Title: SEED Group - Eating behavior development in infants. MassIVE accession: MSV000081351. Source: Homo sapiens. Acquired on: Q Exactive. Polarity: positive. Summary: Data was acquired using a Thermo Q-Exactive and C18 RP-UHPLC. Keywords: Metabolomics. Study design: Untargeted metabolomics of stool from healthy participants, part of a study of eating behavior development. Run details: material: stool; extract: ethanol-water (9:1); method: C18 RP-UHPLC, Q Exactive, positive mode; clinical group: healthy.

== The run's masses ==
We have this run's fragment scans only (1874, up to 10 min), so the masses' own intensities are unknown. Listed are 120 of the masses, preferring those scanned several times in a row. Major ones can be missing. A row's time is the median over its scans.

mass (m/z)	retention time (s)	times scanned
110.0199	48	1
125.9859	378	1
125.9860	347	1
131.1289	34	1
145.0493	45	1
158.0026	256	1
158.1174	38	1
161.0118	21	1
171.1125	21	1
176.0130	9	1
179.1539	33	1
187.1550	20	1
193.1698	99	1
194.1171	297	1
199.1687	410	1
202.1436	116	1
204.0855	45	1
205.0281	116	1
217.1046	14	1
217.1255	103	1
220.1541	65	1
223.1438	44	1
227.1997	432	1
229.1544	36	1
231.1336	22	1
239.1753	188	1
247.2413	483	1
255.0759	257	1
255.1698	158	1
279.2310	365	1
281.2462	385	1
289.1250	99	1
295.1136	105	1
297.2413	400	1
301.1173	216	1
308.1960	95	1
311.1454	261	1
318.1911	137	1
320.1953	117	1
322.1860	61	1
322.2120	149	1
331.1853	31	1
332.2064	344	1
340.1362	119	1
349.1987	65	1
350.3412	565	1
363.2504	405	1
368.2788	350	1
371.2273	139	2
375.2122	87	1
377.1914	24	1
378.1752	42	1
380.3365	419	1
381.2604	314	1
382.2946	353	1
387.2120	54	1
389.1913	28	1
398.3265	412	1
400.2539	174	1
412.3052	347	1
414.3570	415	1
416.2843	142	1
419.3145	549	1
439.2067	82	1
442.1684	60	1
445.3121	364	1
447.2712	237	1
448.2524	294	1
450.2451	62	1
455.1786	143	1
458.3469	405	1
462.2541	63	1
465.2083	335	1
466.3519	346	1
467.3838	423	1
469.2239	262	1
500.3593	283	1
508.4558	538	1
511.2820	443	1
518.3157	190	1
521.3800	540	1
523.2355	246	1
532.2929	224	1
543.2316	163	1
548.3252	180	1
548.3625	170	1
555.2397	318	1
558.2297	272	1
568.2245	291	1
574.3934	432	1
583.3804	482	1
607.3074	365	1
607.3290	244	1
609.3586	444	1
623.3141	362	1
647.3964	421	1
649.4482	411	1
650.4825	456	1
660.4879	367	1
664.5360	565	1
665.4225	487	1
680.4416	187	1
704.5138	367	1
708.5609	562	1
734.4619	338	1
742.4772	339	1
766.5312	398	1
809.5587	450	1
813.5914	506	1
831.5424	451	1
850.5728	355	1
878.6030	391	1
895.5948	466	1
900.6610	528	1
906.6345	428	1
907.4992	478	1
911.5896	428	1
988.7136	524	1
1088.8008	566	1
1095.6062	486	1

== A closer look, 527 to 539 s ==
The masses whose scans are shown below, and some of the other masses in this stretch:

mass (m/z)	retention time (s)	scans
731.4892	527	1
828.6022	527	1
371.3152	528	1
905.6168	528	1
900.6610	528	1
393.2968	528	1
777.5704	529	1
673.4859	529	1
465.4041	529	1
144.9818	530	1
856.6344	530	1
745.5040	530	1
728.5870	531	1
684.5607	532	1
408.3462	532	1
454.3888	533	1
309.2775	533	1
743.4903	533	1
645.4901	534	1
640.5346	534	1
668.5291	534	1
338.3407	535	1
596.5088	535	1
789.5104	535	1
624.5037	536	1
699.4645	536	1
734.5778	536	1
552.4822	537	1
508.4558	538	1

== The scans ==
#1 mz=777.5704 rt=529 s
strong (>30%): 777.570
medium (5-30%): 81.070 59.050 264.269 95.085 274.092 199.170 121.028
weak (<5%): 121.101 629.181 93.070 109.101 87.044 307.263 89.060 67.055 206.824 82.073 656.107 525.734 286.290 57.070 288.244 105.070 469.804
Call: Ion C40H82NaO12+, likely [M+Na]+ of C40H82O12; structure open. This ion alone may not settle the call. (p = 0.77).
Assigned peaks: 777.570: C40H82NaO12+ precursor; 307.263: C20H35O2+; 288.244: C20H32O+•; 199.170: C12H23O2+; 121.101: C9H13+; 121.028: C7H5O2+; 109.101: C8H13+; 105.070: C8H9+; 95.085: C7H11+; 93.070: C7H9+; 89.060: C4H9O2+; 87.044: C4H7O2+; 81.070: C6H9+; 67.055: C5H7+; 59.050: C3H7O+; 57.070: C4H9+

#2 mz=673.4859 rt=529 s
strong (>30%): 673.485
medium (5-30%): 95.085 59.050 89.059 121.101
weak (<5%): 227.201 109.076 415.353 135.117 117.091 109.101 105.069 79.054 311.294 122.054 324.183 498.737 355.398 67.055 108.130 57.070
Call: Tentative composition C35H70NaO10+. This ion alone may not settle the call. (p = 0.63).
Assigned peaks: 673.485: C35H70NaO10+ precursor; 311.294: C20H39O2+; 227.201: C14H27O2+; 135.117: C10H15+; 121.101: C9H13+; 117.091: C6H13O2+; 109.101: C8H13+; 105.069: C8H9+; 95.085: C7H11+; 79.054: C6H7+; 67.055: C5H7+; 59.050: C3H7O+; 57.070: C4H9+

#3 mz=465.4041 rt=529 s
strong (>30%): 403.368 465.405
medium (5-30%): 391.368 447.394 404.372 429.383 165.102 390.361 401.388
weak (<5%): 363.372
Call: Tentative composition C28H53N2O3+. (p = 0.79).
Assigned peaks: 465.405: C28H53N2O3+ precursor; 447.394: C28H51N2O2+; 429.383: C28H49N2O+; 403.368: C26H47N2O+; 401.388: C27H49N2+; 391.368: C25H47N2O+; 363.372: C24H47N2+; 165.102: C9H13N2O+

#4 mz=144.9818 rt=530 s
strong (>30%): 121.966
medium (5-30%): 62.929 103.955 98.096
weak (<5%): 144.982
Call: Likely inorganic or metal-containing ion. (p = 0.80)

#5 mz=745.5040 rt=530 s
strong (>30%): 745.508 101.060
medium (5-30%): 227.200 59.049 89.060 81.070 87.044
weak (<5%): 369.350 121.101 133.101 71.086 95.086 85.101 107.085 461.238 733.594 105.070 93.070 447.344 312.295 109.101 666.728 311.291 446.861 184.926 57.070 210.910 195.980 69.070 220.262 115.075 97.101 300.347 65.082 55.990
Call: By mass alone: 121.101 C9H13+, 109.101 C8H13+, 107.085 C8H11+, 105.070 C8H9+, 97.101 C7H13+, 95.086 C7H11+, 93.070 C7H9+, 89.060 C4H9O2+, 87.044 C4H7O2+, 85.101 C6H13+, 81.070 C6H9+, 71.086 C5H11+, 69.070 C5H9+, 59.049 C3H7O+, 57.070 C4H9+. Possible markers: 89.060 (polyethylene glycol unit). Formula candidates: C47H69O7+, score 0.14. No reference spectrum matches.

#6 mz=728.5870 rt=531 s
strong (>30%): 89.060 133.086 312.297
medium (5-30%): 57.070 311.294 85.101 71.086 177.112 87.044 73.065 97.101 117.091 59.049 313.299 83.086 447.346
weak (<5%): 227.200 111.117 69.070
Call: Tentatively CCCCCCCCCCCCCCCCCCOCCOCCOCCOCCOCCOCCOCCOCCOCCOCCO or a related isomer (C38H78O11, [M+NH4]+). (p = 0.52). Likely class: Organooxygen compounds.
Assigned peaks: 311.294: C20H39O2+; 227.200: C14H27O2+; 117.091: C6H13O2+; 111.117: C8H15+; 97.101: C7H13+; 87.044: C4H7O2+; 85.101: C6H13+; 83.086: C6H11+; 73.065: C4H9O+; 71.086: C5H11+; 69.070: C5H9+; 59.049: C3H7O+; 57.070: C4H9+
Structure candidates for C38H78O11 [M+NH4]+, most likely first: CCCCCCCCCCCCCCCCCCOCCOCCOCCOCCOCCOCCOCCOCCOCCOCCO, p=0.41; CCCCCCCCCCCCCCCCCCOCCOCCOCCOCCOCCOCCOCCOCC(O)COC(C)CO, p=0.05; something else, p=0.54

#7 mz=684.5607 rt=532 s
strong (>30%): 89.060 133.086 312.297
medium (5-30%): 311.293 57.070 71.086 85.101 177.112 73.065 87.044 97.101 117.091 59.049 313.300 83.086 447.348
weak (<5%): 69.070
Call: Ion C36H78NO10+, likely [M+NH4]+ of C36H74O10; structure open. (p = 0.99).
Assigned peaks: 311.293: C20H39O2+; 117.091: C6H13O2+; 97.101: C7H13+; 87.044: C4H7O2+; 85.101: C6H13+; 83.086: C6H11+; 73.065: C4H9O+; 71.086: C5H11+; 69.070: C5H9+; 59.049: C3H7O+; 57.070: C4H9+

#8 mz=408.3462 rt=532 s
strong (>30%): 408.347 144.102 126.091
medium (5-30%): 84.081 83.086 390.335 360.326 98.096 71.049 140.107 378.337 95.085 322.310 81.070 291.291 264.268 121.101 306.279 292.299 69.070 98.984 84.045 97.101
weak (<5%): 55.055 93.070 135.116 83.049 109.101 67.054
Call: Tentative composition C25H46NO3+. (p = 0.87).
Assigned peaks: 408.347: C25H46NO3+ precursor; 390.335: C25H44NO2+; 378.337: C24H44NO2+; 360.326: C24H42NO+; 322.310: C21H40NO+; 306.279: C20H36NO+; 292.299: C20H38N+; 264.268: C18H34N+; 144.102: C7H14NO2+; 140.107: C8H14NO+; 135.116: C10H15+; 126.091: C7H12NO+; 121.101: C9H13+; 109.101: C8H13+; 98.096: C6H12N+; 97.101: C7H13+; 95.085: C7H11+; 93.070: C7H9+; 84.081: C5H10N+; 84.045: C4H6NO+; 83.086: C6H11+; 83.049: C5H7O+; 81.070: C6H9+; 71.049: C4H7O+; 69.070: C5H9+; 67.054: C5H7+; 55.055: C4H7+

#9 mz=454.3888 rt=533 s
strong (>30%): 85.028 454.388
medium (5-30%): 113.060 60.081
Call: Level 3: CAR 20:1 | C27H51NO4 | [M+H]+. Double-bond position and branching are not determined.
Assigned peaks: 454.388: C27H52NO4+ precursor; 113.060: C6H9O2+; 85.028: C4H5O2+; 60.081: C3H10N+

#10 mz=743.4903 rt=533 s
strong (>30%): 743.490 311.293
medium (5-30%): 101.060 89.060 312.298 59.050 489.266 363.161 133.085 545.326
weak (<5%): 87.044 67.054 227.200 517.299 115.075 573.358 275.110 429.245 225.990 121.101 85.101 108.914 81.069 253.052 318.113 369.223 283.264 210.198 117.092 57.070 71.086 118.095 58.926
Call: By mass alone: 121.101 C9H13+, 89.060 C4H9O2+, 87.044 C4H7O2+, 85.101 C6H13+, 67.054 C5H7+, 59.050 C3H7O+. Possible markers: 89.060 (polyethylene glycol unit). No formula scored well. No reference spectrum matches.

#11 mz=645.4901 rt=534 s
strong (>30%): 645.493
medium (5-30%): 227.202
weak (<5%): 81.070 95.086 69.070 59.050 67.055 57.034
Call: Ion C34H70NaO9+, likely [M+Na]+ of C34H70O9; structure open. This ion alone may not settle the call. (p = 0.92).
Assigned peaks: 645.493: C34H70NaO9+ precursor; 95.086: C7H11+; 81.070: C6H9+; 69.070: C5H9+; 67.055: C5H7+; 59.050: C3H7O+; 57.034: C3H5O+

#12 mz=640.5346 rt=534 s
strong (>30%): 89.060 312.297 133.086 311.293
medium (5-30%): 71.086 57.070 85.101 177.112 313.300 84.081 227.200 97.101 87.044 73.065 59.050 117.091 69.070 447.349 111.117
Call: Elutes with scan 11, and together they fit one molecule, C34H70O9, as [M+Na]+ there and [M+NH4]+ here. Tentatively CCCCCCCCCCCCCCCCCCOCCOCCOCCOCCOCCOCCOCCOCCO or a related isomer (C34H70O9, [M+NH4]+). (p = 0.53).
Assigned peaks: 311.293: C20H39O2+; 227.200: C14H27O2+; 117.091: C6H13O2+; 111.117: C8H15+; 97.101: C7H13+; 87.044: C4H7O2+; 85.101: C6H13+; 73.065: C4H9O+; 71.086: C5H11+; 69.070: C5H9+; 59.050: C3H7O+; 57.070: C4H9+

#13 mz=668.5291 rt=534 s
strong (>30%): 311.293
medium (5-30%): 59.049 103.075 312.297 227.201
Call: Likely CCCCCCCCCCCCCCCCCC(=O)OCCOCCOCCOCCOCCOCCOCCOCCOC or a close isomer (C35H70O10, [M+NH4]+). (p = 0.70).
Assigned peaks: 311.293: C20H39O2+; 227.201: C14H27O2+; 103.075: C5H11O2+; 59.049: C3H7O+

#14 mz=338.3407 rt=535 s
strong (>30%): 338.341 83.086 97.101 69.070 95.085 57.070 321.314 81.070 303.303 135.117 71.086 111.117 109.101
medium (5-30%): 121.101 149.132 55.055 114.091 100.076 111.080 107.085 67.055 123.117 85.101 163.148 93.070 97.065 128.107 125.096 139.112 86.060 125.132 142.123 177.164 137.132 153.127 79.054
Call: Ion C22H44NO+, likely [M+H]+ of C22H43NO; structure open. (p = 0.95). Likely class: Fatty Acyls.
Assigned peaks: 338.341: C22H44NO+ precursor; 321.314: C22H41O+; 303.303: C22H39+; 177.164: C13H21+; 163.148: C12H19+; 153.127: C10H17O+; 149.132: C11H17+; 142.123: C8H16NO+; 139.112: C9H15O+; 137.132: C10H17+; 135.117: C10H15+; 128.107: C7H14NO+; 125.132: C9H17+; 125.096: C8H13O+; 123.117: C9H15+; 121.101: C9H13+; 114.091: C6H12NO+; 111.117: C8H15+; 111.080: C7H11O+; 109.101: C8H13+; 107.085: C8H11+; 100.076: C5H10NO+; 97.101: C7H13+; 97.065: C6H9O+; 95.085: C7H11+; 93.070: C7H9+; 86.060: C4H8NO+; 85.101: C6H13+; 83.086: C6H11+; 81.070: C6H9+; 79.054: C6H7+; 71.086: C5H11+; 69.070: C5H9+; 67.055: C5H7+; 57.070: C4H9+; 55.055: C4H7+

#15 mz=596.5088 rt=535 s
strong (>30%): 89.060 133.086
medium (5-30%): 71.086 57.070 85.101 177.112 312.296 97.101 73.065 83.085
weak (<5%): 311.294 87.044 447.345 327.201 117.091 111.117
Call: Tentatively CCCCCCCCCCCCCCCCCCOCCOCCOCCOCCOCCOCCOCCO or a related isomer (C32H66O8, [M+NH4]+). (p = 0.51). Likely class: Organooxygen compounds.
Assigned peaks: 327.201: C14H31O8+; 311.294: C20H39O2+; 117.091: C6H13O2+; 111.117: C8H15+; 97.101: C7H13+; 87.044: C4H7O2+; 85.101: C6H13+; 83.085: C6H11+; 73.065: C4H9O+; 71.086: C5H11+; 57.070: C4H9+

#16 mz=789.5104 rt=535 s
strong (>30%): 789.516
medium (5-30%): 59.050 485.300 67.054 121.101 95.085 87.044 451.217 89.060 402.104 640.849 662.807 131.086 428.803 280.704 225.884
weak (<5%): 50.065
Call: Tentative composition C40H78KO12+. This ion alone may not settle the call. (p = 0.73).
Assigned peaks: 789.516: C40H78KO12+ precursor; 451.217: C20H35O11+; 131.086: C10H11+; 121.101: C9H13+; 95.085: C7H11+; 89.060: C4H9O2+; 87.044: C4H7O2+; 67.054: C5H7+; 59.050: C3H7O+

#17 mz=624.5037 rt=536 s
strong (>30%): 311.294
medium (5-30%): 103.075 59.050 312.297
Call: Tentatively CCCCCCCCCCCCCCCCCC(=O)OCCOCCOCCOCCOCCOCCOCCOC or a related isomer (C33H66O9, [M+NH4]+). (p = 0.70).
Assigned peaks: 311.294: C20H39O2+; 103.075: C5H11O2+; 59.050: C3H7O+

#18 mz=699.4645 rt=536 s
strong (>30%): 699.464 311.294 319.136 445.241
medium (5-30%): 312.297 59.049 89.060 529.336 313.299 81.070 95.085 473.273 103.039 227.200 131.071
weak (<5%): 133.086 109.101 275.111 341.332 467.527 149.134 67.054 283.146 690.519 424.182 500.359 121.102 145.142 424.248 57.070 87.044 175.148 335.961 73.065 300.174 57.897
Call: By mass alone: 131.071 C6H11O3+, 121.102 C9H13+, 109.101 C8H13+, 103.039 C4H7O3+, 95.085 C7H11+, 89.060 C4H9O2+, 87.044 C4H7O2+, 81.070 C6H9+, 73.065 C4H9O+, 67.054 C5H7+, 59.049 C3H7O+, 57.070 C4H9+. Possible markers: 89.060 (polyethylene glycol unit). No formula scored well. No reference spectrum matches.

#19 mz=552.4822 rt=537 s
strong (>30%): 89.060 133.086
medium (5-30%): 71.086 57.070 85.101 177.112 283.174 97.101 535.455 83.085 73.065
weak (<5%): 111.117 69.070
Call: Tentatively CCCCCCCCCCCCCCCCCCOCCOCCOCCOCCOCCOCCO or a related isomer (C30H62O7, [M+NH4]+). (p = 0.67). Likely class: Organooxygen compounds.
Assigned peaks: 535.455: C30H63O7+; 283.174: C12H27O7+; 111.117: C8H15+; 97.101: C7H13+; 85.101: C6H13+; 83.085: C6H11+; 73.065: C4H9O+; 71.086: C5H11+; 69.070: C5H9+; 57.070: C4H9+

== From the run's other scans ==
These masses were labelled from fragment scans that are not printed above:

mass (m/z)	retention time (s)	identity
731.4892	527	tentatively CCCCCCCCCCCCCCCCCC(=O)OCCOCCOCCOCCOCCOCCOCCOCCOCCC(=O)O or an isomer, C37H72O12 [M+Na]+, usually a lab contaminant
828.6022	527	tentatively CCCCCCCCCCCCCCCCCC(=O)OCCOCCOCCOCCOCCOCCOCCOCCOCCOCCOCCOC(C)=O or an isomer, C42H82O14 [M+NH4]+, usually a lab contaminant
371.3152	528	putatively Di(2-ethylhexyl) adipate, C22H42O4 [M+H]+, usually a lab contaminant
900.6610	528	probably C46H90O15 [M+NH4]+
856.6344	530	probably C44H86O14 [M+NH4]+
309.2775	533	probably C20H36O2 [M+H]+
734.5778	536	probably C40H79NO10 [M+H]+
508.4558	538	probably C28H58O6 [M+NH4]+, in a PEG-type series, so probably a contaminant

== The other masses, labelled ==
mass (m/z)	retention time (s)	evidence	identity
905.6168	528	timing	probably [M+Na]+ of the molecule that gives 900.6610 (C46H90O15)
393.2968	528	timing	probably [M+Na]+ of the molecule that gives 371.3152 (putatively Di(2-ethylhexyl) adipate), usually a lab contaminant
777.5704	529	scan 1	probably C40H82O12 [M+Na]+
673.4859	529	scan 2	tentatively C35H70NaO10+
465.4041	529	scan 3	tentatively C28H53N2O3+
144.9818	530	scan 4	probably an inorganic or metal-containing ion
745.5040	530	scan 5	no label
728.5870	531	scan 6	tentatively CCCCCCCCCCCCCCCCCCOCCOCCOCCOCCOCCOCCOCCOCCOCCOCCO or an isomer, C38H78O11 [M+NH4]+, usually a lab contaminant
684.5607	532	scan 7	probably C36H74O10 [M+NH4]+, in a PEG-type series, so probably a contaminant
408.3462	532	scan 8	tentatively C25H46NO3+
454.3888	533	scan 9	CAR 20:1, C27H51NO4 [M+H]+
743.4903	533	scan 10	no label
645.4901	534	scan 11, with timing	probably [M+Na]+ of the molecule that gives 640.5346 (tentatively CCCCCCCCCCCCCCCCCCOCCOCCOCCOCCOCCOCCOCCOCCO or an isomer), usually a lab contaminant
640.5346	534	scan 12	tentatively CCCCCCCCCCCCCCCCCCOCCOCCOCCOCCOCCOCCOCCOCCO or an isomer, C34H70O9 [M+NH4]+, usually a lab contaminant
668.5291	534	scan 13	likely CCCCCCCCCCCCCCCCCC(=O)OCCOCCOCCOCCOCCOCCOCCOCCOC or an isomer, C35H70O10 [M+NH4]+, usually a lab contaminant
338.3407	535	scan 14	probably C22H43NO [M+H]+
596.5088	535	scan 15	tentatively CCCCCCCCCCCCCCCCCCOCCOCCOCCOCCOCCOCCOCCO or an isomer, C32H66O8 [M+NH4]+, usually a lab contaminant
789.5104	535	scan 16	tentatively C40H78KO12+
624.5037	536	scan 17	tentatively CCCCCCCCCCCCCCCCCC(=O)OCCOCCOCCOCCOCCOCCOCCOC or an isomer, C33H66O9 [M+NH4]+, usually a lab contaminant
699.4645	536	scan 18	no label
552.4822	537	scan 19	tentatively CCCCCCCCCCCCCCCCCCOCCOCCOCCOCCOCCOCCO or an isomer, C30H62O7 [M+NH4]+, usually a lab contaminant

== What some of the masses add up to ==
- At 528 s, 2 masses probably come from one molecule, putatively Di(2-ethylhexyl) adipate (C22H42O4), usually a lab contaminant: 371.3152 [M+H]+ and 393.2968 [M+Na]+.
- At 528 s, 2 masses probably come from one molecule, C46H90O15: 900.6610 [M+NH4]+ and 905.6168 [M+Na]+.
- At 534 s, 2 masses probably come from one molecule, tentatively CCCCCCCCCCCCCCCCCCOCCOCCOCCOCCOCCOCCOCCOCCO or an isomer (C34H70O9), usually a lab contaminant: 640.5346 [M+NH4]+ and 645.4901 [M+Na]+.